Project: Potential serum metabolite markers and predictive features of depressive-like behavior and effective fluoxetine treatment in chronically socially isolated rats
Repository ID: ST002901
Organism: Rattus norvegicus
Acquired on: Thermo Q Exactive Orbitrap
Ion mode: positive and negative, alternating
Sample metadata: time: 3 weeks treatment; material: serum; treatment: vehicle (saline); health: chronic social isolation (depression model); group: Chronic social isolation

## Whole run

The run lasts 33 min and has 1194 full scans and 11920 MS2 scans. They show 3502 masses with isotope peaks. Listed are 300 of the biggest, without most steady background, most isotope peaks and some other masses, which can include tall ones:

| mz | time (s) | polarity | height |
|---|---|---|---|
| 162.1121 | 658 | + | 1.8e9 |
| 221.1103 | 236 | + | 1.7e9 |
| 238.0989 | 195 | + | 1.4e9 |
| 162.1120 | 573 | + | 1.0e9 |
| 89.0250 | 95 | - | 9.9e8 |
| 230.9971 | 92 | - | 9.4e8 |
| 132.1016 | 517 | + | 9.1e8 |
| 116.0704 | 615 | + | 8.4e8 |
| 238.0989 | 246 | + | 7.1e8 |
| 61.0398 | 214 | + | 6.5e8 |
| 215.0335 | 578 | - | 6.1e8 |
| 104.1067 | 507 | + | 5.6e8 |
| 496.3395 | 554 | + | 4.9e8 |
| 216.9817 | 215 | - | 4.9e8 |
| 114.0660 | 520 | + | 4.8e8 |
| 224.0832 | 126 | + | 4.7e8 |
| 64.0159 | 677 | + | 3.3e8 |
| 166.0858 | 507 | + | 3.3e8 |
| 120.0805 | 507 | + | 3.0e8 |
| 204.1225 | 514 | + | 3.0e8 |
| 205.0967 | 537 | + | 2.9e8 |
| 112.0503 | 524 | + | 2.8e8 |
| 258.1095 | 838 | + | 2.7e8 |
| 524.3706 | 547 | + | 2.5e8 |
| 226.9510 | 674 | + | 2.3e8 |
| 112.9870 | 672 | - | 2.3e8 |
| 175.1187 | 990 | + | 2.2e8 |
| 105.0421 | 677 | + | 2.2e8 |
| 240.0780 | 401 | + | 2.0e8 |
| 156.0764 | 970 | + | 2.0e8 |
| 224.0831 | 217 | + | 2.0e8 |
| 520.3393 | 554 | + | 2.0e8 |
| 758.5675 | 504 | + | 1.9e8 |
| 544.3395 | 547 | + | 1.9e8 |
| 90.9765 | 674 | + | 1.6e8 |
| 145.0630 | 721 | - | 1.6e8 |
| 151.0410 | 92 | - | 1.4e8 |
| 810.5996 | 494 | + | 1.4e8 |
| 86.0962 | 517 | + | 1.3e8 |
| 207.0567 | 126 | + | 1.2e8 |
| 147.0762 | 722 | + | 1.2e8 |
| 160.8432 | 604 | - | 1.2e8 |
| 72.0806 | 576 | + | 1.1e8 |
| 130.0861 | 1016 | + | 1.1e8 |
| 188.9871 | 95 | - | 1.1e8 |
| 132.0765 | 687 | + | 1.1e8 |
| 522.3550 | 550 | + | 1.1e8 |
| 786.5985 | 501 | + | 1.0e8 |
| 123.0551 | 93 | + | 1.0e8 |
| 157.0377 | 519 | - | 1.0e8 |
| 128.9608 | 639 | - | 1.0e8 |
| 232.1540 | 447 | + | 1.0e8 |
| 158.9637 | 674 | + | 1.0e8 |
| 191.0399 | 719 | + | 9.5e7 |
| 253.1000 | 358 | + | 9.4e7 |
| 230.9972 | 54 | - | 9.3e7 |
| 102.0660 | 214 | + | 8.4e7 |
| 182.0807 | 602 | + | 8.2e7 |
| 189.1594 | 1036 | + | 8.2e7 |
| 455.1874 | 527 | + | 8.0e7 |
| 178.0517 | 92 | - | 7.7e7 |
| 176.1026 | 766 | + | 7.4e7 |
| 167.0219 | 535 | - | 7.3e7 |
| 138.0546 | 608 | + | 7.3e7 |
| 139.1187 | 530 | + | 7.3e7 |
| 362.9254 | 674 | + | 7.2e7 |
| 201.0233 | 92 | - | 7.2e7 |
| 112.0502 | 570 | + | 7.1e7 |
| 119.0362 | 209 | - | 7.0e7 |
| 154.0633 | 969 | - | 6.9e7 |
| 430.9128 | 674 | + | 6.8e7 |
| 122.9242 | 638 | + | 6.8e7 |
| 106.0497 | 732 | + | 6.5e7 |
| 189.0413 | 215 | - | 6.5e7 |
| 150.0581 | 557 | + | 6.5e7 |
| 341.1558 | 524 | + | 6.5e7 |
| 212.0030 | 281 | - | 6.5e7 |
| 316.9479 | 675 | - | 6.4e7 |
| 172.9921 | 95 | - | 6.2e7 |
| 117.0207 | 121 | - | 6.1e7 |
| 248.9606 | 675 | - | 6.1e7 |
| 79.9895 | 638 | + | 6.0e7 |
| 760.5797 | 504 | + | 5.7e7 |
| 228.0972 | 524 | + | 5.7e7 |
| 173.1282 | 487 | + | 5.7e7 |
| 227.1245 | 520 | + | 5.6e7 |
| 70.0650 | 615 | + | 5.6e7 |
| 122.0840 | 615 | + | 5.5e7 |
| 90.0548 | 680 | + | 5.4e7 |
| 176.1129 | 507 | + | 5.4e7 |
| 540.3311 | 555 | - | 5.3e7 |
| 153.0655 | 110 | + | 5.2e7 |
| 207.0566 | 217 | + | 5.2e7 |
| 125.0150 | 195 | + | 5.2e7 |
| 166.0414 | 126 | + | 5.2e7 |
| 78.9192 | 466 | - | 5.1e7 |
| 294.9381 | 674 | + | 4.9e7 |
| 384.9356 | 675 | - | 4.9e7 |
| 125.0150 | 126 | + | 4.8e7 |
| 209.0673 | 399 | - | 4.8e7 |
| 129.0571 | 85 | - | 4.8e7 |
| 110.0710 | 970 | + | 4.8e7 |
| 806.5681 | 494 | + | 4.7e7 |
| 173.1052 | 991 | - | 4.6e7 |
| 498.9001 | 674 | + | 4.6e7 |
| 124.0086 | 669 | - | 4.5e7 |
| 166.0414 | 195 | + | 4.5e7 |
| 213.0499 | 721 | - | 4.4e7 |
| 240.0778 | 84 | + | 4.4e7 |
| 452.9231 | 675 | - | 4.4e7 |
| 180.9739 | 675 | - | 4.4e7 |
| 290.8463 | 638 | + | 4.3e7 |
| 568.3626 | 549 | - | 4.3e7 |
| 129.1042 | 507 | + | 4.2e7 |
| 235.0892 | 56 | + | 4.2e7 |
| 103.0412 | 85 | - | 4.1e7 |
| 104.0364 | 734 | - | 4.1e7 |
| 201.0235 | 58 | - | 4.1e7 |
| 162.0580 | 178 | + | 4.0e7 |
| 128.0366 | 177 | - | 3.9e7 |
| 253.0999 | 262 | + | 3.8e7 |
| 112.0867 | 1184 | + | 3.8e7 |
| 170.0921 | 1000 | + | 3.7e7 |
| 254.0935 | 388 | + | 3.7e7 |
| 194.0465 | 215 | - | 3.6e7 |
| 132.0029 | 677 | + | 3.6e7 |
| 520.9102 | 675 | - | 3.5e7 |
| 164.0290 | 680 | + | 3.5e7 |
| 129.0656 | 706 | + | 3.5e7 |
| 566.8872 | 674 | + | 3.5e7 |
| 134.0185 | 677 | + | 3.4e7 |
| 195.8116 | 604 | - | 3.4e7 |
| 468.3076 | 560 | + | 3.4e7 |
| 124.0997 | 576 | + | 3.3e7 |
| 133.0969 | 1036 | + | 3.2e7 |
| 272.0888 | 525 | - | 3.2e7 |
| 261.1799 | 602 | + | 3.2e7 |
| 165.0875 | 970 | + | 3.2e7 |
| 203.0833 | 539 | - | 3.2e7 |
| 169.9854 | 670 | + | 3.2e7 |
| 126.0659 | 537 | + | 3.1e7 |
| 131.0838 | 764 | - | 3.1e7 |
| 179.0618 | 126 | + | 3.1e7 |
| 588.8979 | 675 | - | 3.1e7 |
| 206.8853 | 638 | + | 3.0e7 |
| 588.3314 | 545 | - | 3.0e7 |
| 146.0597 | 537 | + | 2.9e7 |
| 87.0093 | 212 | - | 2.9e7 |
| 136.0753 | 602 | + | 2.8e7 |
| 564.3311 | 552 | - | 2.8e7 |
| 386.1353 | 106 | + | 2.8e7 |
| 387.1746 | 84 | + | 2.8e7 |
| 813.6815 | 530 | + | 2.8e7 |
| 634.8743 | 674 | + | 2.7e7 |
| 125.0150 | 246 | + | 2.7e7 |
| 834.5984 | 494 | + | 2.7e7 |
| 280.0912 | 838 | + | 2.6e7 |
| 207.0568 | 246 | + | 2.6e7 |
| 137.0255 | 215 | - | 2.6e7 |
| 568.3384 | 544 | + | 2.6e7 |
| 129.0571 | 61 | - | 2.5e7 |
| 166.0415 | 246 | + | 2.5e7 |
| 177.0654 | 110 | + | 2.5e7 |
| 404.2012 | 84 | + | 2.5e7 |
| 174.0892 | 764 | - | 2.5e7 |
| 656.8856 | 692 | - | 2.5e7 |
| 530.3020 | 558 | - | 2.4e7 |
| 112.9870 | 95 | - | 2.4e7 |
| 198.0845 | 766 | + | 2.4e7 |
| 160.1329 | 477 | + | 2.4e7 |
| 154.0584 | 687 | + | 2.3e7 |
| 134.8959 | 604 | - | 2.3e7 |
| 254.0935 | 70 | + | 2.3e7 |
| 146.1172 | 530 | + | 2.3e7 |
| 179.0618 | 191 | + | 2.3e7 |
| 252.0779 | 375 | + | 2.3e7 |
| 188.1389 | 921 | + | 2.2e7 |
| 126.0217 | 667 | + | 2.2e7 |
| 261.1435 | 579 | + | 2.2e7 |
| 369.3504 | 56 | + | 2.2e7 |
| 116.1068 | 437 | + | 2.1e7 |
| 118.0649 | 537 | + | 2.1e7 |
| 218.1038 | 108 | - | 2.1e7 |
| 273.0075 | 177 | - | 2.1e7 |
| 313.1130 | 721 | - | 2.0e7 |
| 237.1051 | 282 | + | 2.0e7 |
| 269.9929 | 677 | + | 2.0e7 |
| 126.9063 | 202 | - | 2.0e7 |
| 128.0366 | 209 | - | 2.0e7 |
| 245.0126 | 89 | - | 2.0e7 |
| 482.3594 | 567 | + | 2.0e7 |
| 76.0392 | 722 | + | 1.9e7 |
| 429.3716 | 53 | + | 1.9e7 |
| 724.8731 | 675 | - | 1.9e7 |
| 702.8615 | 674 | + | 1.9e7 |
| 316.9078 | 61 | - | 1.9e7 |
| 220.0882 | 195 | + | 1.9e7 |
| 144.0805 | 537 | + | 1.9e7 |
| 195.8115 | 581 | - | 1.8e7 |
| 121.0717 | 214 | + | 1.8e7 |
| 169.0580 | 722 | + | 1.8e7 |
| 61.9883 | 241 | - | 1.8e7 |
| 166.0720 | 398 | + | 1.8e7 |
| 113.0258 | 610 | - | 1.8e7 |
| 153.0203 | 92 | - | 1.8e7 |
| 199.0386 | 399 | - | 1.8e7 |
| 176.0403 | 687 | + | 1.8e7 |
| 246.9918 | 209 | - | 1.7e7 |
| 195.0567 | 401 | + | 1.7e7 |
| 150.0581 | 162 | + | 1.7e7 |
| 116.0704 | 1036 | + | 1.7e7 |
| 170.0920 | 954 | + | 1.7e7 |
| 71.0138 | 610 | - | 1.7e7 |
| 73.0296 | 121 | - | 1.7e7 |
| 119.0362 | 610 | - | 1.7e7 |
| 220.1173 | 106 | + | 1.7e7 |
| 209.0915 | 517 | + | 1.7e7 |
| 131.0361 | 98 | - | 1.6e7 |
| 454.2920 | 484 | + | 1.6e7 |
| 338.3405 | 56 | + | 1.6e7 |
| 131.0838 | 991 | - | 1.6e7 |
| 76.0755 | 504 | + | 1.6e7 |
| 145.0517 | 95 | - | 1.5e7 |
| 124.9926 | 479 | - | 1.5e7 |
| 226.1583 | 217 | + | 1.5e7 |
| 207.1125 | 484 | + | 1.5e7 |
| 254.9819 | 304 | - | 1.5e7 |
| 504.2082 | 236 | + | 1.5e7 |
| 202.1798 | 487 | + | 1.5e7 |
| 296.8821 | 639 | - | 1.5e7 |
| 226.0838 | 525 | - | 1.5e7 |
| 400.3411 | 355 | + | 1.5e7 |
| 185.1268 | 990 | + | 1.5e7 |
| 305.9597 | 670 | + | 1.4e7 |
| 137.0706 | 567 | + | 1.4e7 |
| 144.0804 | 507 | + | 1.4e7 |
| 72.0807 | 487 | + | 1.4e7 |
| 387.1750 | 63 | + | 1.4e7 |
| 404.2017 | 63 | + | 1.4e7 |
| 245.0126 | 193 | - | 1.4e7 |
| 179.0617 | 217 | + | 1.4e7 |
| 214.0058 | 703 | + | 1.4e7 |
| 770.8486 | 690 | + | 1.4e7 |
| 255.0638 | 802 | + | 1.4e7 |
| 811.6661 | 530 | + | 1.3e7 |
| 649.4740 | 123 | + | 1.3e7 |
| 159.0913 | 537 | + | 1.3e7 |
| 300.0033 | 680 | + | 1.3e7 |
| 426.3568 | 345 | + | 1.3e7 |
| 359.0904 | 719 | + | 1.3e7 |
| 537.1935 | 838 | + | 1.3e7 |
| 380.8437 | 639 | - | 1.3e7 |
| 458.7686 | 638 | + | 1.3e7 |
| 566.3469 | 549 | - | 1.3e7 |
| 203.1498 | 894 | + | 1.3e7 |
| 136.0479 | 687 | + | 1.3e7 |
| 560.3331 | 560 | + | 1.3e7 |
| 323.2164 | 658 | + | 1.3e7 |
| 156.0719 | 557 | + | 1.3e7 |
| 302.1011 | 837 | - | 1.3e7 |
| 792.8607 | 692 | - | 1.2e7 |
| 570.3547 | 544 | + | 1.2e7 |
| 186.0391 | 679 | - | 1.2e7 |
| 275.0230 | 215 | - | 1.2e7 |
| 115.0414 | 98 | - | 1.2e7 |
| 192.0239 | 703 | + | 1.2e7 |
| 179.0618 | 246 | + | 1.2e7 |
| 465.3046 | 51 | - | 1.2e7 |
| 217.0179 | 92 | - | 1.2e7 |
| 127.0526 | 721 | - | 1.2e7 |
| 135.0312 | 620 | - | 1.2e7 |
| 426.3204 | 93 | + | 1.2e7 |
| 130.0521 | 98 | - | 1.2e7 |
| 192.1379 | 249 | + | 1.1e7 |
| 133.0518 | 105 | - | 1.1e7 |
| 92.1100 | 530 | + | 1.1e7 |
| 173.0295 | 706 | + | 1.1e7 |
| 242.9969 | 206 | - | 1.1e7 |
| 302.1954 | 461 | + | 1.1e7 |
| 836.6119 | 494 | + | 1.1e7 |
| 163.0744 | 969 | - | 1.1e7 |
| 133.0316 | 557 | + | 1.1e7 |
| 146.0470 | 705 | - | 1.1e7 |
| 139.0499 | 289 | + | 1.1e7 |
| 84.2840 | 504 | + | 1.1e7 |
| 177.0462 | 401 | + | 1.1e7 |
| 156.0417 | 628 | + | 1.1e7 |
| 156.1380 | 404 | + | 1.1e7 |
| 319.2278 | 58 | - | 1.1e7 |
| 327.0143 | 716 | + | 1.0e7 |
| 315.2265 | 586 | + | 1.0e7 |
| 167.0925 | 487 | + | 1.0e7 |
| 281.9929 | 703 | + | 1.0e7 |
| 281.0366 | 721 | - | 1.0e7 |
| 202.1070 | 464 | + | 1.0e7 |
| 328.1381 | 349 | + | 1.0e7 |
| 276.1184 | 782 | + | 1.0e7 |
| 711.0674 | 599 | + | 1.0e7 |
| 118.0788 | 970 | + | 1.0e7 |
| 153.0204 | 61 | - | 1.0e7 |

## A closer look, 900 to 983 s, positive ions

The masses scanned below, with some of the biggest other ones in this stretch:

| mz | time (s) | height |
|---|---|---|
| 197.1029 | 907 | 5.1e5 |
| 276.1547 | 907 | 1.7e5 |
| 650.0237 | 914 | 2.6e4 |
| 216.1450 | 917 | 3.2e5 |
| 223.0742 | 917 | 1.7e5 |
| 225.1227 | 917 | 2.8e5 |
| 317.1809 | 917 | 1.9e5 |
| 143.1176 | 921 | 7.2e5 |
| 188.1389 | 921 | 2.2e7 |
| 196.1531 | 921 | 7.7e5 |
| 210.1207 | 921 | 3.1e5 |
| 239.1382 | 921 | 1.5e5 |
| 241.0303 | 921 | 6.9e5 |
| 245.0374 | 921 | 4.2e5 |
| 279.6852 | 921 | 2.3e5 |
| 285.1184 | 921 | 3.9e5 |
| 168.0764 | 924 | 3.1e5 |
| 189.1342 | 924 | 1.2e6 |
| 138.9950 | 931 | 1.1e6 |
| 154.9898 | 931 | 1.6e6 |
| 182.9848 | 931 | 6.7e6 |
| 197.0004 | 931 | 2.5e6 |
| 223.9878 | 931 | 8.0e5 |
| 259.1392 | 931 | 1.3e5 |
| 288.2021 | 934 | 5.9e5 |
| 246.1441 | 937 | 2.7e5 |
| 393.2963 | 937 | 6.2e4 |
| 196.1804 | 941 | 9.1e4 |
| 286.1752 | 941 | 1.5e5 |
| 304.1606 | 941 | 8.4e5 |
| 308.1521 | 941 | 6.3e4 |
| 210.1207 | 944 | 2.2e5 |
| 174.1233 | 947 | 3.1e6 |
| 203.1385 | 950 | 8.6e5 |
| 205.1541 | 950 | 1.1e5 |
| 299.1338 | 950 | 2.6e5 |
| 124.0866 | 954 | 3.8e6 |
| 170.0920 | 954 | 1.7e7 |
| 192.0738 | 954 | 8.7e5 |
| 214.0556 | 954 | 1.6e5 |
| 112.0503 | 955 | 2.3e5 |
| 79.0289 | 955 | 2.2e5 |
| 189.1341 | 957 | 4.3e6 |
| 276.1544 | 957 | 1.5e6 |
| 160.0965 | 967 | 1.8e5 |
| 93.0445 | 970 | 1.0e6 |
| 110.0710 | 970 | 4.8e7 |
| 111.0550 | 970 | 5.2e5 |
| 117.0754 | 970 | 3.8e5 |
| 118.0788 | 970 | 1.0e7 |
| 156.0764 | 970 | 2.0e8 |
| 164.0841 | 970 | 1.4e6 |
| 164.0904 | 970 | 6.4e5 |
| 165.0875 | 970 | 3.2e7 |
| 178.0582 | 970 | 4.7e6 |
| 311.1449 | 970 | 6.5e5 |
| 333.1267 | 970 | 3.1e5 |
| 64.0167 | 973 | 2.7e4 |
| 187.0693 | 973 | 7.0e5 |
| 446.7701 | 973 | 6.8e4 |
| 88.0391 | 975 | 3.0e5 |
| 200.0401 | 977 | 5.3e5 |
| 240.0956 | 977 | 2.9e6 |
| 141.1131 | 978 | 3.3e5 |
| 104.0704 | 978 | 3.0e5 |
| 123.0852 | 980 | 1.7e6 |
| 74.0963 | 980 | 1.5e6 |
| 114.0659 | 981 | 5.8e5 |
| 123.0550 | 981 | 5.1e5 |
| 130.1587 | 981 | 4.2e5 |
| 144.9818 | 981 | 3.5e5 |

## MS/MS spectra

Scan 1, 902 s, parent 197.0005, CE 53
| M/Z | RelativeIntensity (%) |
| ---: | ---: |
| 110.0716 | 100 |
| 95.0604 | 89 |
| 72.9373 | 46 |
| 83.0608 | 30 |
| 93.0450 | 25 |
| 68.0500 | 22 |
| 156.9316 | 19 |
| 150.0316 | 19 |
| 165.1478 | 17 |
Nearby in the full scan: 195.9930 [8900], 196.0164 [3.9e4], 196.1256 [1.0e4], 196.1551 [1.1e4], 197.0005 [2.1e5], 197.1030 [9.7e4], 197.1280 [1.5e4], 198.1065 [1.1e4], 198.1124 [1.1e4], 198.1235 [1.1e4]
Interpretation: Reads as inorganic or metal-containing ion. This scan alone may not settle the call. (p = 0.78)

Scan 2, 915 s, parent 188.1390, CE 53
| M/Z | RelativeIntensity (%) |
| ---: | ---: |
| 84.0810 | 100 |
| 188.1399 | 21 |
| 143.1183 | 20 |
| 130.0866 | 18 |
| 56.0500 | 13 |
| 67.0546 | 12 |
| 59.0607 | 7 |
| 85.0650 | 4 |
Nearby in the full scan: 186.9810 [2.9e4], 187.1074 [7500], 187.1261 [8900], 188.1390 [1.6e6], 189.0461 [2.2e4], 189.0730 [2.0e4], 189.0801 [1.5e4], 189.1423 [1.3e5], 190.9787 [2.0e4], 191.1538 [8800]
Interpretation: Level 2: NIL | C8H17N3O2 | [M+H]+ | CC(N)=NCCCCC(N)C(=O)O No standard was run, so an isomer is possible.
Peak assignments: m/z 56.0500 C3H6N+; m/z 59.0607 C2H7N2+; m/z 67.0546 C5H7+; m/z 84.0810 C5H10N+; m/z 85.0650 C5H9O+; m/z 130.0866 C6H12NO2+ from *CCCCC(N)C(=O)O; m/z 143.1183 C7H15N2O+ loss of CH3NO; m/z 188.1399 C8H18N3O2+ precursor

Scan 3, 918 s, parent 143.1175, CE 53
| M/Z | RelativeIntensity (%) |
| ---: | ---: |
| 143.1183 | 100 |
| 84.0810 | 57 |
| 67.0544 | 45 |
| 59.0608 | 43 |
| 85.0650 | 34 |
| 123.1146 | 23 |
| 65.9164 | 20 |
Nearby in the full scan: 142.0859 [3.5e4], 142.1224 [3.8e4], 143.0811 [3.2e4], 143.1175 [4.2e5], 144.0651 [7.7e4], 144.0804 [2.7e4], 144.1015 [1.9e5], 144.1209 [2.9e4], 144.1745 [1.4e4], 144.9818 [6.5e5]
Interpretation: Comes out with scan 2, whose fragments include this mass, so it may be a piece broken off in the ion source. Going by this scan only: The ion is C7H15N2O+. Possibly formed in the source. (p = 1.00).
Peak assignments: m/z 59.0608 C2H7N2+ loss of C5H8O; m/z 67.0544 C5H7+ loss of C2H8N2O; m/z 84.0810 C5H10N+ loss of C2H5NO; m/z 85.0650 C5H9O+ loss of C2H6N2; m/z 143.1183 C7H15N2O+ precursor

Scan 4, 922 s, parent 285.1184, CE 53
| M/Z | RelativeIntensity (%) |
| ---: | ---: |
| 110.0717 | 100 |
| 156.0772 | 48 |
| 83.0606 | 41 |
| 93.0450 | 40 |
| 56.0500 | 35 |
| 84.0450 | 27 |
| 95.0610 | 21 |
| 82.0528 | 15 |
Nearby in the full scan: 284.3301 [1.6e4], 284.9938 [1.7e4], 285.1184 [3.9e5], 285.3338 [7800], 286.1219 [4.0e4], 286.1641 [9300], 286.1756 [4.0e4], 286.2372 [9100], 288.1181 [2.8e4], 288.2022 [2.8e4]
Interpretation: Likely formula C11H16N4O5 ([M+H]+, ion C11H17N4O5+). (p = 0.96).
Peak assignments: m/z 56.0500 C3H6N+; m/z 83.0606 C4H7N2+; m/z 84.0450 C4H6NO+; m/z 93.0450 C5H5N2+; m/z 95.0610 C5H7N2+; m/z 110.0717 C5H8N3+; m/z 156.0772 C6H10N3O2+
Chance of each structure for C11H16N4O5 [M+H]+: Glutamylhistidine, NC(CCC(=O)O)C(=O)NC(Cc1c[nH]cn1)C(=O)O: 0.22; not listed: 0.78

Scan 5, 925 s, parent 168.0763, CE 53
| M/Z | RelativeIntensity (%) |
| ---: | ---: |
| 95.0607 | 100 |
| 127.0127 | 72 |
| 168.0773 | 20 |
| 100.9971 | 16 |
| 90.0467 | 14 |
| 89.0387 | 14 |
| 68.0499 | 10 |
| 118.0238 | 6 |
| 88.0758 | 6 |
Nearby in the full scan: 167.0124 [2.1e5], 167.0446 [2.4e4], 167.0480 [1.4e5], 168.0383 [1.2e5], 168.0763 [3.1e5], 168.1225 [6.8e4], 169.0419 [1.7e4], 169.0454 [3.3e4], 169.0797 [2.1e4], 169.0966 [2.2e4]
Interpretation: Spinacine, O=C(O)C1Cc2[nH]cnc2CN1; C7H9N3O2, [M+H]+. No standard was run.

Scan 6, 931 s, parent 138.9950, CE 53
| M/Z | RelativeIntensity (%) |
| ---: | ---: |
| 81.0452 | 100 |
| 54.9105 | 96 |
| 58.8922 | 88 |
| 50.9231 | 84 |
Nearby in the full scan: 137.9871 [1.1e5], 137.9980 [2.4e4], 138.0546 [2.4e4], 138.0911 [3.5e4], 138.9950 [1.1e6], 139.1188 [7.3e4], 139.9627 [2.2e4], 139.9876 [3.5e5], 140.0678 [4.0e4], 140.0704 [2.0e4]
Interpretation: Reads as inorganic or metal-containing ion. (p = 0.65)

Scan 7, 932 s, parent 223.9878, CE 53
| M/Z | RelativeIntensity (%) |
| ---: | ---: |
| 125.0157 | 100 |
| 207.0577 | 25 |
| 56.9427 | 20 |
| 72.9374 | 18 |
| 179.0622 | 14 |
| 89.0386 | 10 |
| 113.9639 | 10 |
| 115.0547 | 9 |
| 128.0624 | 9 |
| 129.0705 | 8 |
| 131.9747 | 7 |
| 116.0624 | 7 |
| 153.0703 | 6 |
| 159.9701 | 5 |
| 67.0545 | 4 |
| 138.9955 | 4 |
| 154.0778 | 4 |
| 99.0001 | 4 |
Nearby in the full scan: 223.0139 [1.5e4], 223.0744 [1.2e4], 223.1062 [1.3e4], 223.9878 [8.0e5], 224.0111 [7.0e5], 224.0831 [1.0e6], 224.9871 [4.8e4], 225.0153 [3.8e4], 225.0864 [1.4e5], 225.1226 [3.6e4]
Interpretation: Likely iron adduct ion: FeC7H8N2O3+. (p = 0.89) The spectrum may be mixed.

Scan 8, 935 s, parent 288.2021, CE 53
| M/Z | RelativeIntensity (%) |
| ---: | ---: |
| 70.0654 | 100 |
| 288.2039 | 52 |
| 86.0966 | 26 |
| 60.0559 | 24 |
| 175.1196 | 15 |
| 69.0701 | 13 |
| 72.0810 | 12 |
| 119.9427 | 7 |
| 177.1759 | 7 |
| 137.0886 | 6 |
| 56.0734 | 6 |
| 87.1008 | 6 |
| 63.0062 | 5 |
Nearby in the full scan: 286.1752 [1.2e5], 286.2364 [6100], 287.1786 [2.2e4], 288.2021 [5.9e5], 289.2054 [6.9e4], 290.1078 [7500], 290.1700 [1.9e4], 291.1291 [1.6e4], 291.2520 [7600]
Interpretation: Likely formula C12H25N5O3 ([M+H]+, ion C12H26N5O3+). (p = 0.96).
Peak assignments: m/z 69.0701 C5H9+; m/z 70.0654 C4H8N+; m/z 72.0810 C4H10N+; m/z 86.0966 C5H12N+; m/z 175.1196 C6H15N4O2+; m/z 288.2039 C12H26N5O3+ precursor

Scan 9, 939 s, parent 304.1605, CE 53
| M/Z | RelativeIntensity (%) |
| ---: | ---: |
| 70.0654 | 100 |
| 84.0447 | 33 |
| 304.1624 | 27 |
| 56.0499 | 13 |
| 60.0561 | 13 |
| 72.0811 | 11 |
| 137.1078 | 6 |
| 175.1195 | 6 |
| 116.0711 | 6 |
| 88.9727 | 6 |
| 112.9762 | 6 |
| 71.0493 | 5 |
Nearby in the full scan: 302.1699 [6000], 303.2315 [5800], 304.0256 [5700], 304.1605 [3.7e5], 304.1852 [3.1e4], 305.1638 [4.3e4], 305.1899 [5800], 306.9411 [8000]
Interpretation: Likely formula C11H21N5O5 ([M+H]+, ion C11H22N5O5+). (p = 0.93). Likely class: Carboxylic acids and derivatives.
Peak assignments: m/z 56.0499 C3H6N+; m/z 70.0654 C4H8N+; m/z 71.0493 C4H7O+; m/z 72.0811 C4H10N+; m/z 84.0447 C4H6NO+; m/z 116.0711 C5H10NO2+; m/z 137.1078 C8H13N2+; m/z 175.1195 C6H15N4O2+; m/z 304.1624 C11H22N5O5+ precursor

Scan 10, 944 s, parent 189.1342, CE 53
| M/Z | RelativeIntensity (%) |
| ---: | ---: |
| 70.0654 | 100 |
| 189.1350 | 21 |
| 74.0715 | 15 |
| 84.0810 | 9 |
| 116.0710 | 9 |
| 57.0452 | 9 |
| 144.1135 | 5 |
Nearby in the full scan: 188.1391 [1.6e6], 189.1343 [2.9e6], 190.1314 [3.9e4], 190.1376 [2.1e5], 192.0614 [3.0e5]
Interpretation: Likely formula C7H16N4O2 ([M+H]+, ion C7H17N4O2+). (p = 1.00). Likely class: Carboxylic acids and derivatives.
Peak assignments: m/z 57.0452 C2H5N2+; m/z 70.0654 C4H8N+; m/z 84.0810 C5H10N+; m/z 116.0710 C5H10NO2+ loss of C2H7N3; m/z 144.1135 C6H14N3O+ loss of CH3NO; m/z 189.1350 C7H17N4O2+ precursor
Chance of each structure for C7H16N4O2 [M+H]+: N(5)-methyl-arginine, CN(CCCC(N)C(=O)O)C(=N)N: 0.11; not listed: 0.89

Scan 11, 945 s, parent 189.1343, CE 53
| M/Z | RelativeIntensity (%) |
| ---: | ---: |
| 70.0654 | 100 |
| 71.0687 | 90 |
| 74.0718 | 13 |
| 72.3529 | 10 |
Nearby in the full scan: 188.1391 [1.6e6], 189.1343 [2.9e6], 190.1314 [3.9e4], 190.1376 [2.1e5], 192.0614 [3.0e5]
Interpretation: Likely formula C7H16N4O2 ([M+H]+, ion C7H17N4O2+). (p = 1.00).
Peak assignments: m/z 70.0654 C4H8N+
Chance of each structure for C7H16N4O2 [M+H]+: Targinine, CNC(=N)NCCCC(N)C(=O)O: 0.38; N(5)-methyl-arginine, CN(CCCC(N)C(=O)O)C(=N)N: 0.13; not listed: 0.49

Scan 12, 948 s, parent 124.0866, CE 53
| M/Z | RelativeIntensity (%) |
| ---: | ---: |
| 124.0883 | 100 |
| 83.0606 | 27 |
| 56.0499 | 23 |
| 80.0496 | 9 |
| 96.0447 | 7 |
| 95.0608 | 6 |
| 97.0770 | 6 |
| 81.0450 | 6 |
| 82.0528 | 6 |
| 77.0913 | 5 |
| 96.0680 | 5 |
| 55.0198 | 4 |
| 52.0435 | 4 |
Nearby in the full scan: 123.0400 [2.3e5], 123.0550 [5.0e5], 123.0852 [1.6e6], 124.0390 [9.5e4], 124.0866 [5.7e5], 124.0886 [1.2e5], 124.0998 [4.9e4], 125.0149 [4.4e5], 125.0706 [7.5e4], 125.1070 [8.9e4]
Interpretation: The ion is C6H10N3+. Possibly formed in the source. (p = 1.00).
Peak assignments: m/z 56.0499 C3H6N+ loss of C3H4N2; m/z 80.0496 C5H6N+ loss of CH4N2; m/z 81.0450 C4H5N2+ loss of C2H5N; m/z 83.0606 C4H7N2+ loss of C2H3N; m/z 95.0608 C5H7N2+ loss of CH3N; m/z 97.0770 C5H9N2+ loss of HCN; m/z 124.0883 C6H10N3+ precursor

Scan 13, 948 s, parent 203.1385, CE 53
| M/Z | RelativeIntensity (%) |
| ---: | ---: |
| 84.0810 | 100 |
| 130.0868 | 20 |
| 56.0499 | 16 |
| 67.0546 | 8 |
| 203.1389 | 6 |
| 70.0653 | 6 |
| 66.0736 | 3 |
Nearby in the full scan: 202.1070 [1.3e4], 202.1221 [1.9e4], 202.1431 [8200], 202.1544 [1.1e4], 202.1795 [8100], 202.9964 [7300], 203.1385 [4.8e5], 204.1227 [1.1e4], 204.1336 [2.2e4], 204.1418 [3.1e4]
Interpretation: The ion is C9H19N2O3+. (p = 1.00).
Peak assignments: m/z 56.0499 C3H6N+; m/z 67.0546 C5H7+; m/z 70.0653 C4H8N+; m/z 84.0810 C5H10N+; m/z 130.0868 C6H12NO2+ loss of C3H7NO; m/z 203.1389 C9H19N2O3+ precursor

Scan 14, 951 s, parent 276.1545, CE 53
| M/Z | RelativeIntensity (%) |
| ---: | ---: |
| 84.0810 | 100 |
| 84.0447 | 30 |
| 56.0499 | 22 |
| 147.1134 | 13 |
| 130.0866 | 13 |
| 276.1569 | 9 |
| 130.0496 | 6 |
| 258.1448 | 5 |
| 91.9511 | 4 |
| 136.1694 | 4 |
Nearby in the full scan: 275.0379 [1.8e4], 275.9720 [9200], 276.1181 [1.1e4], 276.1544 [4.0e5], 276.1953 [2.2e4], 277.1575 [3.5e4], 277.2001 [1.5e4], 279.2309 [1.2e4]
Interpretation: Likely formula C11H21N3O5 ([M+H]+, ion C11H22N3O5+). (p = 0.99).
Peak assignments: m/z 56.0499 C3H6N+; m/z 84.0447 C4H6NO+; m/z 84.0810 C5H10N+; m/z 130.0496 C5H8NO3+; m/z 130.0866 C6H12NO2+; m/z 147.1134 C6H15N2O2+; m/z 258.1448 C11H20N3O4+ loss of H2O; m/z 276.1569 C11H22N3O5+ precursor
Chance of each structure for C11H21N3O5 [M+H]+: gamma-Glutamyllysine, NCCCCC(NC(=O)CCC(N)C(=O)O)C(=O)O: 0.22; lysylglutamic acid, NCCCCC(N)C(=O)NC(CCC(=O)O)C(=O)O: 0.10; H-Glu-Lys-OH, NCCCCC(NC(=O)C(N)CCC(=O)O)C(=O)O: 0.04; NC(CCCCNC(=O)CCC(N)C(=O)O)C(=O)O: 0.04; not listed: 0.60

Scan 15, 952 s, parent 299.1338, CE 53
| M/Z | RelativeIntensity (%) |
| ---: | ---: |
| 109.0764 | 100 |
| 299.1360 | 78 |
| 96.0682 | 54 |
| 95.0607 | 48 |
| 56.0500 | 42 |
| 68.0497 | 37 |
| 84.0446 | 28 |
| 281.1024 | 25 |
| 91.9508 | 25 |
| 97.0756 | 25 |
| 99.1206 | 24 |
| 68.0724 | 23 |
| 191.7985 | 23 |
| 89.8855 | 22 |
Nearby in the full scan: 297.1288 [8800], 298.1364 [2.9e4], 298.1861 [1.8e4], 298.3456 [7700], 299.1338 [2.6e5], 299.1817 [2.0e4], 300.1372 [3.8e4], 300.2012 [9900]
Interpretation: Candidate ion formulas, none certain: C12H19N4O5+, score 0.13.

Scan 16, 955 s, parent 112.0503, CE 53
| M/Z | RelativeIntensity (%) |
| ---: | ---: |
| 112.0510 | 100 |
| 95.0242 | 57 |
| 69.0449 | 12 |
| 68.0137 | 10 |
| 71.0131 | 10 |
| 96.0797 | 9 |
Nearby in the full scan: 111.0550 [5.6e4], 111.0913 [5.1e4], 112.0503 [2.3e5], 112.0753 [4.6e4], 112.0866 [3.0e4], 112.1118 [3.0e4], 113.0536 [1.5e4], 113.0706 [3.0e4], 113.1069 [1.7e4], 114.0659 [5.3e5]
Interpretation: Likely formula C4H5N3O ([M+H]+, ion C4H6N3O+). (p = 0.94).
Peak assignments: m/z 68.0137 C3H2NO+ loss of CH4N2; m/z 69.0449 C3H5N2+ loss of HNCO; m/z 95.0242 C4H3N2O+ loss of NH3; m/z 112.0510 C4H6N3O+ precursor
Chance of each structure for C4H5N3O [M+H]+: Cytosine, N=c1ccnc(O)[nH]1: 0.34; not listed: 0.66

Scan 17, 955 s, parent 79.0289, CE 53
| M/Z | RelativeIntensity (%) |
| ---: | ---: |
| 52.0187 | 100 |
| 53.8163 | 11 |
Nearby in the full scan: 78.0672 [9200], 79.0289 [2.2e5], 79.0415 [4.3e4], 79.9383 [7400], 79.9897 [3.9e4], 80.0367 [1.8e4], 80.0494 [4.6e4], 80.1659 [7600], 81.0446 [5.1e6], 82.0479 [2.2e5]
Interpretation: Likely formula C4H2N2 ([M+H]+, ion C4H3N2+). This scan alone may not settle the call. (p = 0.79).
Peak assignments: m/z 52.0187 C3H2N+ loss of HCN

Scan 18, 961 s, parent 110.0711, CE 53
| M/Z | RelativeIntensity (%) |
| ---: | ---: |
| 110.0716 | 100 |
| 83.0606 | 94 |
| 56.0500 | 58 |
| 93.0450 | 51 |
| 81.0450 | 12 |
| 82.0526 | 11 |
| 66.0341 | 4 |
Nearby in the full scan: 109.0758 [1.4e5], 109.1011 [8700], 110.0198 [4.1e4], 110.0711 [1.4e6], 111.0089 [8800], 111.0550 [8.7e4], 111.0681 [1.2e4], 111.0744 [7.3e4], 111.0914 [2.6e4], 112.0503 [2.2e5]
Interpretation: The ion is C5H8N3+. Possibly formed in the source. (p = 1.00).
Peak assignments: m/z 56.0500 C3H6N+ loss of C2H2N2; m/z 81.0450 C4H5N2+ loss of CH3N; m/z 83.0606 C4H7N2+ loss of HCN; m/z 93.0450 C5H5N2+ loss of NH3; m/z 110.0716 C5H8N3+ precursor

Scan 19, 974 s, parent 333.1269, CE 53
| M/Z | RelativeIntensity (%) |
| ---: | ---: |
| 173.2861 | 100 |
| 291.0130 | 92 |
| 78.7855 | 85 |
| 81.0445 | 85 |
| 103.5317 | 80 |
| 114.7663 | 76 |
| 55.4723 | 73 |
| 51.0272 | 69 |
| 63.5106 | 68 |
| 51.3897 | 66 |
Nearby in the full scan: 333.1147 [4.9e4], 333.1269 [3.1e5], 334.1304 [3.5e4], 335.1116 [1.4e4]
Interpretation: Tentative composition C12H18N6NaO4+. Another ion of the same compound would help confirm this. Some main peaks are unassigned, so the spectrum may be mixed.

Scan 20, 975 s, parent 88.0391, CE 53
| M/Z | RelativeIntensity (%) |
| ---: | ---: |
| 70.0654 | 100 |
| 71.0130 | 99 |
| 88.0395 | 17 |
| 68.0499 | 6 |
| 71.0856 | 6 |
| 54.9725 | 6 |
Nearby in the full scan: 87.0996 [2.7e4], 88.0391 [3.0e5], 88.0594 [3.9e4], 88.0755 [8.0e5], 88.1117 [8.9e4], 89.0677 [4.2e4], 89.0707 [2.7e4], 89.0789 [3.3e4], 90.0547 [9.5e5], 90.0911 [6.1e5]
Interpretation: The ion is C3H6NO2+. The spectrum may be mixed.

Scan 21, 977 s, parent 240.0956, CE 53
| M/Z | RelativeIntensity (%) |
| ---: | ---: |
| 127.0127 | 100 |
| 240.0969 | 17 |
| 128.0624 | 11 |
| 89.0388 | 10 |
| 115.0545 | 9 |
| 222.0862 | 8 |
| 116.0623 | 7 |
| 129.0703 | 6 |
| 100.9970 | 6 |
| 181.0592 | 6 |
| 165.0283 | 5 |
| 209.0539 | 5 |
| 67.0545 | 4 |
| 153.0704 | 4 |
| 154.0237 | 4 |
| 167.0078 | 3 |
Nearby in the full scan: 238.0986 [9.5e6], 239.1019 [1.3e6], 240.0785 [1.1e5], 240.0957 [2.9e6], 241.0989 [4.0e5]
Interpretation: The ion is C13H17ClNO+. What was isolated is the M+2 isotope of that ion.

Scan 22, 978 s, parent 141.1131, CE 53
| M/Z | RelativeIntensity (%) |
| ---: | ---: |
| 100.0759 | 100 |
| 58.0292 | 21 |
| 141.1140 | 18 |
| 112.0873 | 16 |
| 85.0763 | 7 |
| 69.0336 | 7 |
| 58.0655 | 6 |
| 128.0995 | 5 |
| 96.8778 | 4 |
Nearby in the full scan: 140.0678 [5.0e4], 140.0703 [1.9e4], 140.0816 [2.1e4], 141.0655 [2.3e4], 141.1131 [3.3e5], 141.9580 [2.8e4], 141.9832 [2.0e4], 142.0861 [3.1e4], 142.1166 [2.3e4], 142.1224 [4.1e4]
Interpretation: The ion is C6H13N4+. Some main peaks are unassigned, so the spectrum may be mixed.

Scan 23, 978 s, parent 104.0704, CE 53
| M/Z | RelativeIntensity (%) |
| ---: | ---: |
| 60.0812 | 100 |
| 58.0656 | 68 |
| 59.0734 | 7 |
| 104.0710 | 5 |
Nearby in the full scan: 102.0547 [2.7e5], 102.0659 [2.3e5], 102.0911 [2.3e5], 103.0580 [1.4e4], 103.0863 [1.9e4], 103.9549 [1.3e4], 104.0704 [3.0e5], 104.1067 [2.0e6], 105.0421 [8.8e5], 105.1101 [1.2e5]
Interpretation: Likely formula C4H9NO2 ([M+H]+, ion C4H10NO2+). (p = 0.74) The spectrum may be mixed.
Peak assignments: m/z 58.0656 C3H8N+ loss of CH2O2; m/z 60.0812 C3H10N+ loss of CO2; m/z 104.0710 C4H10NO2+ precursor

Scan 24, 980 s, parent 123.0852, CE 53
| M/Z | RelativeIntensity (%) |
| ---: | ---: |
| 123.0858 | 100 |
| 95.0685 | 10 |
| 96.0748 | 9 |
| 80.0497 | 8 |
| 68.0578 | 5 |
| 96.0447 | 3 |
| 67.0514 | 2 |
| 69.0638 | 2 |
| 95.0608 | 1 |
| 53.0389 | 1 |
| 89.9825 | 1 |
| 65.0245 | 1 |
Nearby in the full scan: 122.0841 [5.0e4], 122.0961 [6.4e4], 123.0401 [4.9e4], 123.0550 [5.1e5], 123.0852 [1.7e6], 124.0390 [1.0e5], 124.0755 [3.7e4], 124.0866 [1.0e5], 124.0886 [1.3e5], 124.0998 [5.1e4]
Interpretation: Mass differences fit HCN to 96.0748.

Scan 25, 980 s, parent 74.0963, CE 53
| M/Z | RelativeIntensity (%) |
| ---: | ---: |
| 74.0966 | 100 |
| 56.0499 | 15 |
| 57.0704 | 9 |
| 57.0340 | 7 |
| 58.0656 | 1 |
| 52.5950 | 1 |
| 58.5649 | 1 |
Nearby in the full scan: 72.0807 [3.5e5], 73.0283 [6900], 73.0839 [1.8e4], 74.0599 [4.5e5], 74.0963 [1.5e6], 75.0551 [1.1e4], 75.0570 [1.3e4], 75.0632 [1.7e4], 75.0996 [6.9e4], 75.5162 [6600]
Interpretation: Tentative composition C4H12N+.

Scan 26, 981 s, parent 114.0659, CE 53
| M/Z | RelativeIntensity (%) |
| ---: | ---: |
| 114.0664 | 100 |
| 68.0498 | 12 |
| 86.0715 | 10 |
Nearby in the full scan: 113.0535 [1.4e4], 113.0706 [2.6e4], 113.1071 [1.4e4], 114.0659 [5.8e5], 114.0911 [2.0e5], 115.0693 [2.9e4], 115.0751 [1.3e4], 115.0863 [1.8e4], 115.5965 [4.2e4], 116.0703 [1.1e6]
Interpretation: The ion is C4H8N3O+. This scan alone may not settle the call.

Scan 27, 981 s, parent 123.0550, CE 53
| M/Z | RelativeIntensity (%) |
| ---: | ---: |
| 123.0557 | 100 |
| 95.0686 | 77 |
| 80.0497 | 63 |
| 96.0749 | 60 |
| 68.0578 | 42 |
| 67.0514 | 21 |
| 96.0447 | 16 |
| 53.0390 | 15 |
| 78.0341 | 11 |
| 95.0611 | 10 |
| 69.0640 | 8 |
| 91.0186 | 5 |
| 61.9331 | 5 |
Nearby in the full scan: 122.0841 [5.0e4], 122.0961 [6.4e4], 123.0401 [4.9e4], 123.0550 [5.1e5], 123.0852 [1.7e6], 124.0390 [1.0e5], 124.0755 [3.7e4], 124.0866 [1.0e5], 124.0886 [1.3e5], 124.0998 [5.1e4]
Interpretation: The ion is C6H7N2O+. The spectrum may be mixed.

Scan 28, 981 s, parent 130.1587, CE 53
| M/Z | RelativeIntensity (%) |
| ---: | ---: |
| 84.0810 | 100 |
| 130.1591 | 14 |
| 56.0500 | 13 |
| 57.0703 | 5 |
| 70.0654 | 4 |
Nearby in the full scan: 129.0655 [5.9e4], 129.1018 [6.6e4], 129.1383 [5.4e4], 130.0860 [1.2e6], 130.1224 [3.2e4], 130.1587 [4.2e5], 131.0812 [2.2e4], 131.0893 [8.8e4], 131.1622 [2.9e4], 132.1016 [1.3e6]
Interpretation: Tentative composition C8H20N+. Some main peaks are unassigned, so the spectrum may be mixed. The spectrum may be mixed.

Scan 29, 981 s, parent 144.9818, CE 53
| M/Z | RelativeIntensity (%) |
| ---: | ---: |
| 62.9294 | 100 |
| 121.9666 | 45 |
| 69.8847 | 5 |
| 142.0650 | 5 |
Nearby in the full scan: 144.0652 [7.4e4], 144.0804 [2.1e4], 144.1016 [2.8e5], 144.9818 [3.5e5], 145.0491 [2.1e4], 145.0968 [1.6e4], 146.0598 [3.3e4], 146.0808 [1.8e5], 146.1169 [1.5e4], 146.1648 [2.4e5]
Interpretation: Reads as inorganic or metal-containing ion. (p = 0.65)

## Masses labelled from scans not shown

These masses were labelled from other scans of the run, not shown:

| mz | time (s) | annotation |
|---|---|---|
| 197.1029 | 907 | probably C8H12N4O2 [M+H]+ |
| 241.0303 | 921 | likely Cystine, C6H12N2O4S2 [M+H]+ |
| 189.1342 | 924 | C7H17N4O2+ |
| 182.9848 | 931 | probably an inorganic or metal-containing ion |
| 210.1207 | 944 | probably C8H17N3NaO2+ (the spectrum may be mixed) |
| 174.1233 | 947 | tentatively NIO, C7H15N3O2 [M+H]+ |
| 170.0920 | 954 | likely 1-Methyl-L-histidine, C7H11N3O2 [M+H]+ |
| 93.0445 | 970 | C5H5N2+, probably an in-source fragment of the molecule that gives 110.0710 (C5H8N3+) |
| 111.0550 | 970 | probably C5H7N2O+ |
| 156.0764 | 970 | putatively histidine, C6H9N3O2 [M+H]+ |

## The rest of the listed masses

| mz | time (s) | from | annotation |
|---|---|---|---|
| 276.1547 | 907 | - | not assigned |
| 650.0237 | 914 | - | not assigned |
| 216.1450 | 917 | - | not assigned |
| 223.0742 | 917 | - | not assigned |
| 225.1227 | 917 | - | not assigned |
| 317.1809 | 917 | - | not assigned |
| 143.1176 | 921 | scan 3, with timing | C7H15N2O+, probably an in-source fragment of the molecule that gives 188.1389 (putatively NIL) |
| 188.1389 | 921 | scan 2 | putatively NIL, C8H17N3O2 [M+H]+ |
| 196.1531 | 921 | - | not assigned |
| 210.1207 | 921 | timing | probably [M+Na]+ of the molecule that gives 188.1389 (putatively NIL) |
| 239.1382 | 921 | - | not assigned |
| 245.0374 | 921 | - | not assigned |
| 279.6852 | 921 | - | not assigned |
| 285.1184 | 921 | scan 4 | probably C11H16N4O5 [M+H]+ |
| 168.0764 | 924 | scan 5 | likely Spinacine, C7H9N3O2 [M+H]+ |
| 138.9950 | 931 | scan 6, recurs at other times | probably an inorganic or metal-containing ion (perhaps background, or a peak's tail) |
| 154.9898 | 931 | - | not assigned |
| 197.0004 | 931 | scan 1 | probably an inorganic or metal-containing ion |
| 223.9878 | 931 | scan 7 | probably an iron adduct ion |
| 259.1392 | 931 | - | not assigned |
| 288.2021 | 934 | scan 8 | probably C12H25N5O3 [M+H]+ |
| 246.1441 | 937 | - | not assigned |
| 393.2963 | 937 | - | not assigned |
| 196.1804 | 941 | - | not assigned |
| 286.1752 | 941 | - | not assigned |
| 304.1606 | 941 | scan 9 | probably C11H21N5O5 [M+H]+ |
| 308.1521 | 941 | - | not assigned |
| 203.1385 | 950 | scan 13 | C9H19N2O3+ |
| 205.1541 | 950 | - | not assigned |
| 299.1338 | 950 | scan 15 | not assigned |
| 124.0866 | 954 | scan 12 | C6H10N3+ |
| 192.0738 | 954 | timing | probably [M+Na]+ of the molecule that gives 170.0920 (likely 1-Methyl-L-histidine) |
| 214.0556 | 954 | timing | probably [M+2Na-H]+ of the molecule that gives 170.0920 (likely 1-Methyl-L-histidine) |
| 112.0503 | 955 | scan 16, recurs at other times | probably C4H5N3O [M+H]+ (perhaps background, or a peak's tail) |
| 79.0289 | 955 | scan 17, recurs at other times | probably C4H2N2 [M+H]+ (perhaps background, or a peak's tail) |
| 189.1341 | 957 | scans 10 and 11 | probably C7H16N4O2 [M+H]+ |
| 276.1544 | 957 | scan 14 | probably C11H21N3O5 [M+H]+ |
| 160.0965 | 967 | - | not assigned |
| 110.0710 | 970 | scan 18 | C5H8N3+ |
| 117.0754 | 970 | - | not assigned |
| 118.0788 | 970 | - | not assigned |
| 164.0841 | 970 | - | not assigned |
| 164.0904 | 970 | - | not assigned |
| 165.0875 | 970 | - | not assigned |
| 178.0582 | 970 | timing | probably [M+Na]+ of the molecule that gives 156.0764 (putatively histidine) |
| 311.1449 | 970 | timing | probably [2M+H]+ of the molecule that gives 156.0764 (putatively histidine) |
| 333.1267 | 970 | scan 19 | tentatively C12H18N6NaO4+ (the spectrum may be mixed) |
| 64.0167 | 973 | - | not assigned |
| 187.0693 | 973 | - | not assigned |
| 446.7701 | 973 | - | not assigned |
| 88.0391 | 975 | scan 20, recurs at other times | probably C3H6NO2+ (the spectrum may be mixed) (perhaps background, or a peak's tail) |
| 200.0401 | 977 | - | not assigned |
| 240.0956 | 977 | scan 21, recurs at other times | perhaps an isotope peak of C13H17ClNO+ (perhaps background, or a peak's tail) |
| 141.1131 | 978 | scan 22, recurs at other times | probably C6H13N4+ (the spectrum may be mixed) (perhaps background, or a peak's tail) |
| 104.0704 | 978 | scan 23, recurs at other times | probably C4H9NO2 [M+H]+ (the spectrum may be mixed) (perhaps background, or a peak's tail) |
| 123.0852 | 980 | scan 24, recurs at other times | not assigned (perhaps background, or a peak's tail) |
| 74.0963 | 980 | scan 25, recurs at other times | tentatively C4H12N+ (perhaps background, or a peak's tail) |
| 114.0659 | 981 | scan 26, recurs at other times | probably C4H8N3O+ (perhaps background, or a peak's tail) |
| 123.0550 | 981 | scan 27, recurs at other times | probably C6H7N2O+ (the spectrum may be mixed) (perhaps background, or a peak's tail) |
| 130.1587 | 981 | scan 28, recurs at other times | tentatively C8H20N+ (the spectrum may be mixed) (perhaps background, or a peak's tail) |
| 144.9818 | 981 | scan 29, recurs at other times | probably an inorganic or metal-containing ion (perhaps background, or a peak's tail) |

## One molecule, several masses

- At 921 s, 3 masses probably come from one molecule, putatively NIL (C8H17N3O2): 188.1389 [M+H]+, 210.1207 [M+Na]+ and 143.1176 fragment.
- At 954 s, 3 masses probably come from one molecule, likely 1-Methyl-L-histidine (C7H11N3O2): 170.0920 [M+H]+, 192.0738 [M+Na]+ and 214.0556 [M+2Na-H]+.
- At 970 s, 3 masses probably come from one molecule, putatively histidine (C6H9N3O2): 156.0764 [M+H]+, 178.0582 [M+Na]+ and 311.1449 [2M+H]+.